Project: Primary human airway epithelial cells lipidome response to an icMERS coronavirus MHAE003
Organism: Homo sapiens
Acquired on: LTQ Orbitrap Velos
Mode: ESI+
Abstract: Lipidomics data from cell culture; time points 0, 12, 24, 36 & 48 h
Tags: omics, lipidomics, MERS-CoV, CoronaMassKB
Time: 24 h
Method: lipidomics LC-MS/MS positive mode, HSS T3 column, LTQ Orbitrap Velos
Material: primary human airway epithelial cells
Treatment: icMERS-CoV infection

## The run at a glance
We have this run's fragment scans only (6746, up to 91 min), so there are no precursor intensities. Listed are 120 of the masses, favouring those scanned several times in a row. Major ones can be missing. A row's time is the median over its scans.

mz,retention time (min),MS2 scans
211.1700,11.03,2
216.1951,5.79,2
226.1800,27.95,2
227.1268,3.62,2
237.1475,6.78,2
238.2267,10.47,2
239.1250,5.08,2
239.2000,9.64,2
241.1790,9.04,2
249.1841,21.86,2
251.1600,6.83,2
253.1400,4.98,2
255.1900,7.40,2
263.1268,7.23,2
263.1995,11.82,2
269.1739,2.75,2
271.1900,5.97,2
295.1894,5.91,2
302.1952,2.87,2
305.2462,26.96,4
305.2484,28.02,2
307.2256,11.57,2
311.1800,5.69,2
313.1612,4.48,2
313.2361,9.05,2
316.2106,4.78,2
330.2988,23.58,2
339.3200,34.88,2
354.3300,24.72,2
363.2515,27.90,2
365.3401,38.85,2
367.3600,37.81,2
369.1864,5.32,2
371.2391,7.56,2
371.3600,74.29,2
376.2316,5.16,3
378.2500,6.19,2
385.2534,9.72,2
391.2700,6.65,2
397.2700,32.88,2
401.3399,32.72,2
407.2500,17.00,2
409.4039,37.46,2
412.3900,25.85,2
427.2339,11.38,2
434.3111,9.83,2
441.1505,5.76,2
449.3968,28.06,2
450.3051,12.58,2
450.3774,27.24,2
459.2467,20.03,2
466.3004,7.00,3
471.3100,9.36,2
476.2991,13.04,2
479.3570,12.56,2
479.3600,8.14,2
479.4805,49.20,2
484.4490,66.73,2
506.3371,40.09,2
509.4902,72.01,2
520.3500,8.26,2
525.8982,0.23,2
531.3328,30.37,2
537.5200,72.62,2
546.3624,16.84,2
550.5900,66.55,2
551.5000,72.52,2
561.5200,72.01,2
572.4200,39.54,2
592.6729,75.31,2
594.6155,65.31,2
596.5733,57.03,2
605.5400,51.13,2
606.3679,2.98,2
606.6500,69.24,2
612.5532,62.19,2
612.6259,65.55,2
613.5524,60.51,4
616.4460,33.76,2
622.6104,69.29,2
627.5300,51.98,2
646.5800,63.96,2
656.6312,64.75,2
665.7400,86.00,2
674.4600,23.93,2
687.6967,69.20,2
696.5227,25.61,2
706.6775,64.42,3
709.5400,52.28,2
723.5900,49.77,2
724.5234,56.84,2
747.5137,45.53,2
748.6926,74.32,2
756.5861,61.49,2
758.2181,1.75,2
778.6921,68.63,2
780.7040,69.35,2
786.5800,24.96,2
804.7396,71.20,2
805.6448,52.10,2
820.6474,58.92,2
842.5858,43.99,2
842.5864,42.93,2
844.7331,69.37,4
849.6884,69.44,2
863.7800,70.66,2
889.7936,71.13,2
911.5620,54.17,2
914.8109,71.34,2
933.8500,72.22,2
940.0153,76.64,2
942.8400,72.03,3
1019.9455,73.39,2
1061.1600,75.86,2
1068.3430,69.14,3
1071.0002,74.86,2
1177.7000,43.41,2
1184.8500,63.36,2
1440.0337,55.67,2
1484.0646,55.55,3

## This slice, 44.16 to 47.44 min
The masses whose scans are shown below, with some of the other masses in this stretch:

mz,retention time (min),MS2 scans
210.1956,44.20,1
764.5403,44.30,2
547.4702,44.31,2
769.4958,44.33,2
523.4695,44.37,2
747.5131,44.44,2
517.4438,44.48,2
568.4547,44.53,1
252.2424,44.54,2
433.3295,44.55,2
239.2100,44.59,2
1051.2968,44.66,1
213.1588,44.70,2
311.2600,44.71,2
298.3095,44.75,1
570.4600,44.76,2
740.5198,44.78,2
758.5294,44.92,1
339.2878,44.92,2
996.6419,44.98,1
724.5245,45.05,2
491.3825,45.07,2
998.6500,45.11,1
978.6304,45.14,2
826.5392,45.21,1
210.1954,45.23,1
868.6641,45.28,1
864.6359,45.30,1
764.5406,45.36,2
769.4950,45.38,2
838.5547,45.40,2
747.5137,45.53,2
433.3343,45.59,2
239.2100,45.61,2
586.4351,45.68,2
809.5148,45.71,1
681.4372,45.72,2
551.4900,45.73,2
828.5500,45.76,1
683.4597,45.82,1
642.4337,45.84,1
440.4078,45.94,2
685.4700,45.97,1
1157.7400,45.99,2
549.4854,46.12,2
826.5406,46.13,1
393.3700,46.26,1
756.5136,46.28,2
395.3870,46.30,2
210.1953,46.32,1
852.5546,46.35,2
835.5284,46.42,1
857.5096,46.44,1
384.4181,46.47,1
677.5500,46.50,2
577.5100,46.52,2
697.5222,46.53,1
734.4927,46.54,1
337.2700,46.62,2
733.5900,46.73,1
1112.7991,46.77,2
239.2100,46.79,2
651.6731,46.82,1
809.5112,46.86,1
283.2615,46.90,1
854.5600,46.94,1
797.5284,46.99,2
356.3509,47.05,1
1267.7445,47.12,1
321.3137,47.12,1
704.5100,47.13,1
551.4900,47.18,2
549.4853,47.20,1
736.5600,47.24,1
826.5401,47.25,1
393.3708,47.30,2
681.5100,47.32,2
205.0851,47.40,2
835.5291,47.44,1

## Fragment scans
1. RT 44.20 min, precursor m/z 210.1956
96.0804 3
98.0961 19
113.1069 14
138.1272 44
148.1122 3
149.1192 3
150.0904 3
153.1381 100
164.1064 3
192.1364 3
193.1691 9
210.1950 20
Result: Likely formula C12H23N3 ([M+H]+, ion C12H24N3+). Confidence 0.85.
Peaks: 210.1950: C12H24N3+ precursor | 193.1691: C12H21N2+ (NH3 lost) | 153.1381: C9H17N2+ (C3H7N lost) | 138.1272: C9H16N+ (C3H8N2 lost) | 113.1069: C6H13N2+ (C6H11N lost) | 98.0961: C6H12N+

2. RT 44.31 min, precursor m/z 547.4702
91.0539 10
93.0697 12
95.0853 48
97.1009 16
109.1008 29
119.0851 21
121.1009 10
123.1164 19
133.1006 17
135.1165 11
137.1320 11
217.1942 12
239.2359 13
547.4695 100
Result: Composition C35H63O4+; not identified further. Confidence 0.93.
Peaks: 547.4695: C35H63O4+ precursor | 239.2359: C16H31O+ | 217.1942: C16H25+ | 137.1320: C10H17+ | 135.1165: C10H15+ | 133.1006: C10H13+ | 123.1164: C9H15+ | 121.1009: C9H13+ | 119.0851: C9H11+ | 109.1008: C8H13+ | 97.1009: C7H13+ | 95.0853: C7H11+ | 93.0697: C7H9+ | 91.0539: C7H7+

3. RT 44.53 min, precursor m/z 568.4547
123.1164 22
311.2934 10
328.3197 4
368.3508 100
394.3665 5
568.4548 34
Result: Best ion formula, uncertain: C33H62NO6+. Confidence 0.85.
Peaks: 568.4548: C33H62NO6+ precursor | 394.3665: C25H48NO2+ | 368.3508: C23H46NO2+ | 311.2934: C20H39O2+ | 123.1164: C9H15+

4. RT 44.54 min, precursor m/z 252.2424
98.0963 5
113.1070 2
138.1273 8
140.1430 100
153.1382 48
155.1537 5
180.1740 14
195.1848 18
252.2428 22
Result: Likely formula C15H29N3 ([M+H]+, ion C15H30N3+). Confidence 0.98.
Peaks: 252.2428: C15H30N3+ precursor | 195.1848: C12H23N2+ (C3H7N lost) | 180.1740: C12H22N+ (C3H8N2 lost) | 155.1537: C9H19N2+ (C6H11N lost) | 153.1382: C9H17N2+ (C6H13N lost) | 140.1430: C9H18N+ | 138.1273: C9H16N+ | 98.0963: C6H12N+

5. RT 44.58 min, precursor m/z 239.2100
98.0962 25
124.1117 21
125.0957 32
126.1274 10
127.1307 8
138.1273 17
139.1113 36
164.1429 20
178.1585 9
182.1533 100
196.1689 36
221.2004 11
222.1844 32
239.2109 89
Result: Likely formula C14H26N2O ([M+H]+, ion C14H27N2O+). Confidence 0.71.
Peaks: 239.2109: C14H27N2O+ precursor | 222.1844: C14H24NO+ (NH3 lost) | 221.2004: C14H25N2+ (H2O lost) | 196.1689: C12H22NO+ (C2H5N lost) | 182.1533: C11H20NO+ (C3H7N lost) | 178.1585: C12H20N+ (C2H7NO lost) | 164.1429: C11H18N+ (C3H9NO lost) | 139.1113: C9H15O+ | 138.1273: C9H16N+ | 126.1274: C8H16N+ | 125.0957: C8H13O+ | 124.1117: C8H14N+ | 98.0962: C6H12N+

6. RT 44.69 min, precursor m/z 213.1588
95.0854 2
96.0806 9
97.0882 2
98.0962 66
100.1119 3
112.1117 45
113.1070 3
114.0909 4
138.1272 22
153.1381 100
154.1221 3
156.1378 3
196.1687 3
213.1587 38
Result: Likely formula C11H20N2O2 ([M+H]+, ion C11H21N2O2+). Confidence 0.90.
Peaks: 213.1587: C11H21N2O2+ precursor | 153.1381: C9H17N2+ (C2H4O2 lost) | 138.1272: C9H16N+ (C2H5NO2 lost) | 114.0909: C6H12NO+ (C5H9NO lost) | 112.1117: C7H14N+ | 98.0962: C6H12N+ | 96.0806: C6H10N+

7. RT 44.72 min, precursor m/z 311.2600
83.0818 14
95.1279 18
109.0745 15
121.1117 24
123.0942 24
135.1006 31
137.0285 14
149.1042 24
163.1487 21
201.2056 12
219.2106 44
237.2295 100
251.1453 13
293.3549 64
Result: Unknown.

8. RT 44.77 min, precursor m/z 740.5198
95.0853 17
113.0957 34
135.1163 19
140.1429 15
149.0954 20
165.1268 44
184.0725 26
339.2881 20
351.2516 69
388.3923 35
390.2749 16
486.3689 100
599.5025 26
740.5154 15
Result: Composition C41H75NO8P+; not identified further. Confidence 1.00.
Peaks: 740.5154: C41H75NO8P+ precursor | 599.5025: C39H67O4+ | 486.3689: C27H53NO4P+ | 390.2749: C20H41NO4P+ | 388.3923: C27H50N+ | 351.2516: C21H35O4+ | 339.2881: C21H39O3+ | 184.0725: C5H15NO4P+ | 165.1268: C11H17O+ | 149.0954: C10H13O+ | 140.1429: C9H18N+ | 135.1163: C10H15+ | 113.0957: C7H13O+ | 95.0853: C7H11+

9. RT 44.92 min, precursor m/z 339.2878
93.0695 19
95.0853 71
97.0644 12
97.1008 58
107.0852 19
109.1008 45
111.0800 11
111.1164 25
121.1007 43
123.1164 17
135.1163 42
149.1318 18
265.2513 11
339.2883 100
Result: Composition C21H39O3+; not identified further. Confidence 1.00.
Peaks: 339.2883: C21H39O3+ precursor | 265.2513: C18H33O+ (C3H6O2 lost) | 149.1318: C11H17+ | 135.1163: C10H15+ | 123.1164: C9H15+ | 121.1007: C9H13+ | 111.1164: C8H15+ | 111.0800: C7H11O+ | 109.1008: C8H13+ | 107.0852: C8H11+ | 97.1008: C7H13+ | 97.0644: C6H9O+ | 95.0853: C7H11+ | 93.0695: C7H9+

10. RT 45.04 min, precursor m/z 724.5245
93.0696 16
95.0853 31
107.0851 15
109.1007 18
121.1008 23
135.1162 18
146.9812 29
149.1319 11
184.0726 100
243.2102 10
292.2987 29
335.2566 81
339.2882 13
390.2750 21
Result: Composition C41H75NO7P+; not identified further. Confidence 1.00. Class: Glycerophospholipids.
Peaks: 390.2750: C20H41NO4P+ | 339.2882: C21H39O3+ | 335.2566: C21H35O3+ | 292.2987: C20H38N+ | 243.2102: C18H27+ | 184.0726: C5H15NO4P+ | 149.1319: C11H17+ | 135.1162: C10H15+ | 121.1008: C9H13+ | 109.1007: C8H13+ | 107.0851: C8H11+ | 95.0853: C7H11+ | 93.0696: C7H9+

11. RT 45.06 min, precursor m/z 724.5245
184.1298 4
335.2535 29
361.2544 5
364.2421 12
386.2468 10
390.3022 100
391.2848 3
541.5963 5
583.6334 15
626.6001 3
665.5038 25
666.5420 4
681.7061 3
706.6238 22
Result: Best ion formula, uncertain: C41H75NO7P+. Confidence 0.79.
Peaks: 386.2468: C27H32NO+

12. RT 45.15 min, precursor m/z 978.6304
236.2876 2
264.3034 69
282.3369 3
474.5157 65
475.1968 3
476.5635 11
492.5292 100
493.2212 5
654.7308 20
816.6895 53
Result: Composition C50H92NO17+; not identified further. A better scan would help confirm this.

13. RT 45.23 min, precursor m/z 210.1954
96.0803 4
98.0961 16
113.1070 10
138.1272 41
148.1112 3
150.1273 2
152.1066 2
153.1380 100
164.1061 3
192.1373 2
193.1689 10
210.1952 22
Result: Likely formula C12H23N3 ([M+H]+, ion C12H24N3+). Confidence 0.85.
Peaks: 210.1952: C12H24N3+ precursor | 193.1689: C12H21N2+ (NH3 lost) | 153.1380: C9H17N2+ (C3H7N lost) | 138.1272: C9H16N+ (C3H8N2 lost) | 113.1070: C6H13N2+ (C6H11N lost) | 98.0961: C6H12N+

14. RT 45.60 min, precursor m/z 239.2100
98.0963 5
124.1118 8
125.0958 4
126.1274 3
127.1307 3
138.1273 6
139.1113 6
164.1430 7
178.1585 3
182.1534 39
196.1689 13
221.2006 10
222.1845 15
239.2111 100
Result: Likely formula C14H26N2O ([M+H]+, ion C14H27N2O+). Confidence 0.72.
Peaks: 239.2111: C14H27N2O+ precursor | 222.1845: C14H24NO+ (NH3 lost) | 221.2006: C14H25N2+ (H2O lost) | 196.1689: C12H22NO+ (C2H5N lost) | 182.1534: C11H20NO+ (C3H7N lost) | 178.1585: C12H20N+ (C2H7NO lost) | 164.1430: C11H18N+ (C3H9NO lost) | 139.1113: C9H15O+ | 138.1273: C9H16N+ | 126.1274: C8H16N+ | 125.0958: C8H13O+ | 124.1118: C8H14N+ | 98.0963: C6H12N+

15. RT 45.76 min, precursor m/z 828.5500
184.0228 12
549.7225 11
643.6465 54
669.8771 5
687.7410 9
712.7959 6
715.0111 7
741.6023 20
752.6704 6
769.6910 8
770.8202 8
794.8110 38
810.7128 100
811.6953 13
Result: Best ion formula, uncertain: C48H79NO8P+. Much of the strong signal is not assigned to this ion.

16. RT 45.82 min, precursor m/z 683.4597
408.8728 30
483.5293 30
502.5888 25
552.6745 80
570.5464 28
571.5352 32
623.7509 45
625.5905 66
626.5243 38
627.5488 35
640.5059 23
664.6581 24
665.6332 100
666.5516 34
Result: Composition C40H63N2O7+; not identified further. Another ion of the same compound would help confirm this. Much of the strong signal is not assigned to this ion.

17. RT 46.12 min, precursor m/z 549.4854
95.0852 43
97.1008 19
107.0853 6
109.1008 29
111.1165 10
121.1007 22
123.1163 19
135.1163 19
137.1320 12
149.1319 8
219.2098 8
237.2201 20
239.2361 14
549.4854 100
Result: Likely formula C35H66O5 ([M+H-H2O]+, ion C35H65O4+). Confidence 0.92.
Peaks: 549.4854: C35H65O4+ precursor | 239.2361: C16H31O+ | 237.2201: C16H29O+ | 219.2098: C16H27+ | 149.1319: C11H17+ | 137.1320: C10H17+ | 135.1163: C10H15+ | 123.1163: C9H15+ | 121.1007: C9H13+ | 111.1165: C8H15+ | 109.1008: C8H13+ | 107.0853: C8H11+ | 97.1008: C7H13+ | 95.0852: C7H11+

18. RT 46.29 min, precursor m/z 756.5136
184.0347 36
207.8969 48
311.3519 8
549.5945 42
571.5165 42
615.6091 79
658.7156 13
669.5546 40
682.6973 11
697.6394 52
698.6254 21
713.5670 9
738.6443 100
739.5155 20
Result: Best ion formula, uncertain: C41H75NO9P+. Much of the strong signal is not assigned to this ion.

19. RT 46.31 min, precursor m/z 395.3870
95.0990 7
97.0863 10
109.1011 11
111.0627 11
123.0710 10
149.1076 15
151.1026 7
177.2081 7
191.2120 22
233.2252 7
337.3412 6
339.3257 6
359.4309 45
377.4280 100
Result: Composition C26H51O2+; not identified further. A better scan would help confirm this. Much of the strong signal is not assigned to this ion.

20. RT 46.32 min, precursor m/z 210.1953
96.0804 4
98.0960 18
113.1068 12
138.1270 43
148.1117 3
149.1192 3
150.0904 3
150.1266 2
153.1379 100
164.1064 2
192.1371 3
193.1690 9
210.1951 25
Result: Likely formula C12H23N3 ([M+H]+, ion C12H24N3+). Confidence 0.85.
Peaks: 210.1951: C12H24N3+ precursor | 193.1690: C12H21N2+ (NH3 lost) | 153.1379: C9H17N2+ (C3H7N lost) | 138.1270: C9H16N+ (C3H8N2 lost) | 113.1068: C6H13N2+ (C6H11N lost) | 98.0960: C6H12N+ | 96.0804: C6H10N+

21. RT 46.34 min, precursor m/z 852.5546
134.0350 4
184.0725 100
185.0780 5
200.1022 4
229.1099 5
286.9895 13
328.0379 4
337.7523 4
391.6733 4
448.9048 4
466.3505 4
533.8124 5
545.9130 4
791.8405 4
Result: phosphatidylcholine; PC 42:11; C50H78NO8P; [M+H]+.
Peaks: 466.3505: C27H48NO5+ | 184.0725: C5H15NO4P+

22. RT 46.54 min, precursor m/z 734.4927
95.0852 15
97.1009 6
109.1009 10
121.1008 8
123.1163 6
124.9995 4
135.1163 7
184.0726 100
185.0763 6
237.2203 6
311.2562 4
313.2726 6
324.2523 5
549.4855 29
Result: Likely formula C38H72NO10P ([M+H]+, ion C38H73NO10P+). Confidence 0.93.
Peaks: 549.4855: C35H65O4+ | 324.2523: C19H34NO3+ | 313.2726: C19H37O3+ | 311.2562: C19H35O3+ | 237.2203: C16H29O+ | 184.0726: C5H15NO4P+ | 135.1163: C10H15+ | 124.9995: C2H6O4P+ | 123.1163: C9H15+ | 121.1008: C9H13+ | 109.1009: C8H13+ | 97.1009: C7H13+ | 95.0852: C7H11+

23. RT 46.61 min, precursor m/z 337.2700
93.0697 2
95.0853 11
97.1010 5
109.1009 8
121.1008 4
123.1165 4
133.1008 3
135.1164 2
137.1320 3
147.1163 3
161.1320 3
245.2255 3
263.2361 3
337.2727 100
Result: Composition C21H37O3+; not identified further. Confidence 1.00.
Peaks: 337.2727: C21H37O3+ precursor | 263.2361: C18H31O+ (C3H6O2 lost) | 245.2255: C18H29+ (C3H8O3 lost) | 161.1320: C12H17+ | 147.1163: C11H15+ | 137.1320: C10H17+ | 135.1164: C10H15+ | 133.1008: C10H13+ | 123.1165: C9H15+ | 121.1008: C9H13+ | 109.1009: C8H13+ | 97.1010: C7H13+ | 95.0853: C7H11+ | 93.0697: C7H9+

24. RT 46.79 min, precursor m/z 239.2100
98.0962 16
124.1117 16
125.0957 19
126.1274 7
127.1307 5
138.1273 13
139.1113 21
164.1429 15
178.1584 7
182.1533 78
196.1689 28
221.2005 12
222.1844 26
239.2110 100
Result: Likely formula C14H26N2O ([M+H]+, ion C14H27N2O+). Confidence 0.71.
Peaks: 239.2110: C14H27N2O+ precursor | 222.1844: C14H24NO+ (NH3 lost) | 221.2005: C14H25N2+ (H2O lost) | 196.1689: C12H22NO+ (C2H5N lost) | 182.1533: C11H20NO+ (C3H7N lost) | 178.1584: C12H20N+ (C2H7NO lost) | 164.1429: C11H18N+ (C3H9NO lost) | 139.1113: C9H15O+ | 138.1273: C9H16N+ | 126.1274: C8H16N+ | 125.0957: C8H13O+ | 124.1117: C8H14N+ | 98.0962: C6H12N+

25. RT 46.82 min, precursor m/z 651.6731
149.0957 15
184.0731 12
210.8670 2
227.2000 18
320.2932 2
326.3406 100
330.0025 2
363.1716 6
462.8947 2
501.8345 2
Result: Possibly a dimer of the ion at 326.3406. Candidate ion formulas, none certain: C42H87N2O2+ 0.44. Small ions: 149.0957 C10H13O+.

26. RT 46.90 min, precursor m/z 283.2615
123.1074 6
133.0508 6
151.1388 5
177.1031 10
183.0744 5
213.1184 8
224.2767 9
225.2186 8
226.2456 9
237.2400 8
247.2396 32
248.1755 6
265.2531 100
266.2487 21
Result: Likely formula C18H34O2 ([M+H]+, ion C18H35O2+). Confidence 0.81.
Peaks: 265.2531: C18H33O+ (H2O lost)

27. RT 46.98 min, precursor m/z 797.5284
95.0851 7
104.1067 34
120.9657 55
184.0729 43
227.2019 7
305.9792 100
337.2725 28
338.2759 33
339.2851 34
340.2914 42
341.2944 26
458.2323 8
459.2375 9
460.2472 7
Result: Small ions: 104.1067 C5H14NO+, 95.0851 C7H11+. Possible markers: 104.1067 (choline).

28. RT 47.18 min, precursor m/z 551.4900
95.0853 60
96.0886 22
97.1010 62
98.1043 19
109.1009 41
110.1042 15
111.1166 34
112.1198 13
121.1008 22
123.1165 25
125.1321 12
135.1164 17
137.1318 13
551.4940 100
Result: Small ions: 137.1318 C10H17+, 135.1164 C10H15+, 125.1321 C9H17+, 123.1165 C9H15+, 121.1008 C9H13+, 111.1166 C8H15+, 109.1009 C8H13+, 97.1010 C7H13+, 95.0853 C7H11+.

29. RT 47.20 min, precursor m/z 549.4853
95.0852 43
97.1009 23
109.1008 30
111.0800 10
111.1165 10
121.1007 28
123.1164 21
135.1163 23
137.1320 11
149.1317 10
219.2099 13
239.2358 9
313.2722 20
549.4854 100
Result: Composition C35H65O4+; not identified further. Confidence 0.99.
Peaks: 549.4854: C35H65O4+ precursor | 313.2722: C19H37O3+ | 239.2358: C16H31O+ | 219.2099: C16H27+ | 149.1317: C11H17+ | 137.1320: C10H17+ | 135.1163: C10H15+ | 123.1164: C9H15+ | 121.1007: C9H13+ | 111.1165: C8H15+ | 111.0800: C7H11O+ | 109.1008: C8H13+ | 97.1009: C7H13+ | 95.0852: C7H11+

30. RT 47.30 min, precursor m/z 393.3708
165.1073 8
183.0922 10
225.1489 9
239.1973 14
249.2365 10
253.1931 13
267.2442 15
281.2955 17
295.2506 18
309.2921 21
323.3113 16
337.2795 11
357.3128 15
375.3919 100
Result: Best ion formula, uncertain: C26H49O2+. A better scan would help confirm this. Much of the strong signal is not assigned to this ion.

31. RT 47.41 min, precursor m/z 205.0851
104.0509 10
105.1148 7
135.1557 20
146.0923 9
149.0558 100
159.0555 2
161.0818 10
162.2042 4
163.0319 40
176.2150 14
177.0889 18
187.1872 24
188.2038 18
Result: Best ion formula, uncertain: C12H13O3+. A better scan would help confirm this. Much of the strong signal is not assigned to this ion.

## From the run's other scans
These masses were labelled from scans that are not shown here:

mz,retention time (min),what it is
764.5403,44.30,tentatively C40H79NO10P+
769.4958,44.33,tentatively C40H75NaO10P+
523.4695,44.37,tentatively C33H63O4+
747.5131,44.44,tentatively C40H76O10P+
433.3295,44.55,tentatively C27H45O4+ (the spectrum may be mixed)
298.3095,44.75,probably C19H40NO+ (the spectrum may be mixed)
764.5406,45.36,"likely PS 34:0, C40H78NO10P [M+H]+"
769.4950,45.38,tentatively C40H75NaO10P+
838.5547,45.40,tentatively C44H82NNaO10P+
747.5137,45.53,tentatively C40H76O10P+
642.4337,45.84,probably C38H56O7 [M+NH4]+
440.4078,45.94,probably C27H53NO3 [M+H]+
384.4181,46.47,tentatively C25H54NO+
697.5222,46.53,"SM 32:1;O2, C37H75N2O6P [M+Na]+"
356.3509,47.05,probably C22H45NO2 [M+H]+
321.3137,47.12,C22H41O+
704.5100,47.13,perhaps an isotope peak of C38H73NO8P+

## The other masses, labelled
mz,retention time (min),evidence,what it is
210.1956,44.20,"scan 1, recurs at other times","probably C12H23N3 [M+H]+ (perhaps background, or a peak's tail)"
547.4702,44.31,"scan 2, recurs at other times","C35H63O4+ (perhaps background, or a peak's tail)"
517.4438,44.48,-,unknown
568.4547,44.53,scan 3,tentatively C33H62NO6+
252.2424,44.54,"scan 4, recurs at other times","probably C15H29N3 [M+H]+ (perhaps background, or a peak's tail)"
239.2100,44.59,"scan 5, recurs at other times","probably C14H26N2O [M+H]+ (perhaps background, or a peak's tail)"
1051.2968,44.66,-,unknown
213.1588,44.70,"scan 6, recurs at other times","probably C11H20N2O2 [M+H]+ (perhaps background, or a peak's tail)"
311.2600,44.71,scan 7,unknown
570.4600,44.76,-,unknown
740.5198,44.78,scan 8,C41H75NO8P+
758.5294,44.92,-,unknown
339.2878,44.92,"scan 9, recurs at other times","C21H39O3+ (perhaps background, or a peak's tail)"
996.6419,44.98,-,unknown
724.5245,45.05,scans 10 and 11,C41H75NO7P+
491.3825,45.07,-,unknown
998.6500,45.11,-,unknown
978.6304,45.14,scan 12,probably C50H92NO17+
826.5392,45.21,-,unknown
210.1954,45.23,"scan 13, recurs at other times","probably C12H23N3 [M+H]+ (perhaps background, or a peak's tail)"
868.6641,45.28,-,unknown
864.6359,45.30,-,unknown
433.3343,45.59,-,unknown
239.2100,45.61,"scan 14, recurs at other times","probably C14H26N2O [M+H]+ (perhaps background, or a peak's tail)"
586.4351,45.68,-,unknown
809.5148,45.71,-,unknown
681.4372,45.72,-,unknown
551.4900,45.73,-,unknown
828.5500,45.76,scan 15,tentatively C48H79NO8P+ (the spectrum may be mixed)
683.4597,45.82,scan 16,probably C40H63N2O7+ (the spectrum may be mixed)
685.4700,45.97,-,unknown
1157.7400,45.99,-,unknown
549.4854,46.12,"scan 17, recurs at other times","probably C35H66O5 [M+H-H2O]+ (perhaps background, or a peak's tail)"
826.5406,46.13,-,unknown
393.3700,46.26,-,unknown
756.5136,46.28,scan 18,tentatively C41H75NO9P+ (the spectrum may be mixed)
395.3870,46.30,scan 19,probably C26H51O2+ (the spectrum may be mixed)
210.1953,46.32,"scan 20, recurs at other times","probably C12H23N3 [M+H]+ (perhaps background, or a peak's tail)"
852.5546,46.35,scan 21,"PC 42:11, C50H78NO8P [M+H]+"
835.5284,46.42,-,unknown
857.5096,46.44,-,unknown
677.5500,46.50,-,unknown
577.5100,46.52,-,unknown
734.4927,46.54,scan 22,probably C38H72NO10P [M+H]+
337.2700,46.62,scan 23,C21H37O3+
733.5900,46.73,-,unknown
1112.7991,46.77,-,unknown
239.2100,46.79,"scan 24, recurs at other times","probably C14H26N2O [M+H]+ (perhaps background, or a peak's tail)"
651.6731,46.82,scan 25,unknown
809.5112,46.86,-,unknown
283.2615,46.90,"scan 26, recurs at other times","probably C18H34O2 [M+H]+ (perhaps background, or a peak's tail)"
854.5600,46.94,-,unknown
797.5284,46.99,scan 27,unknown
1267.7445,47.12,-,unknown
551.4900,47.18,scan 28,unknown
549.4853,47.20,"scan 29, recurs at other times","C35H65O4+ (perhaps background, or a peak's tail)"
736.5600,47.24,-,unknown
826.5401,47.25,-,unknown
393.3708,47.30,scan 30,tentatively C26H49O2+ (the spectrum may be mixed)
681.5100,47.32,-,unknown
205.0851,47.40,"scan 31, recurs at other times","tentatively C12H13O3+ (the spectrum may be mixed) (perhaps background, or a peak's tail)"
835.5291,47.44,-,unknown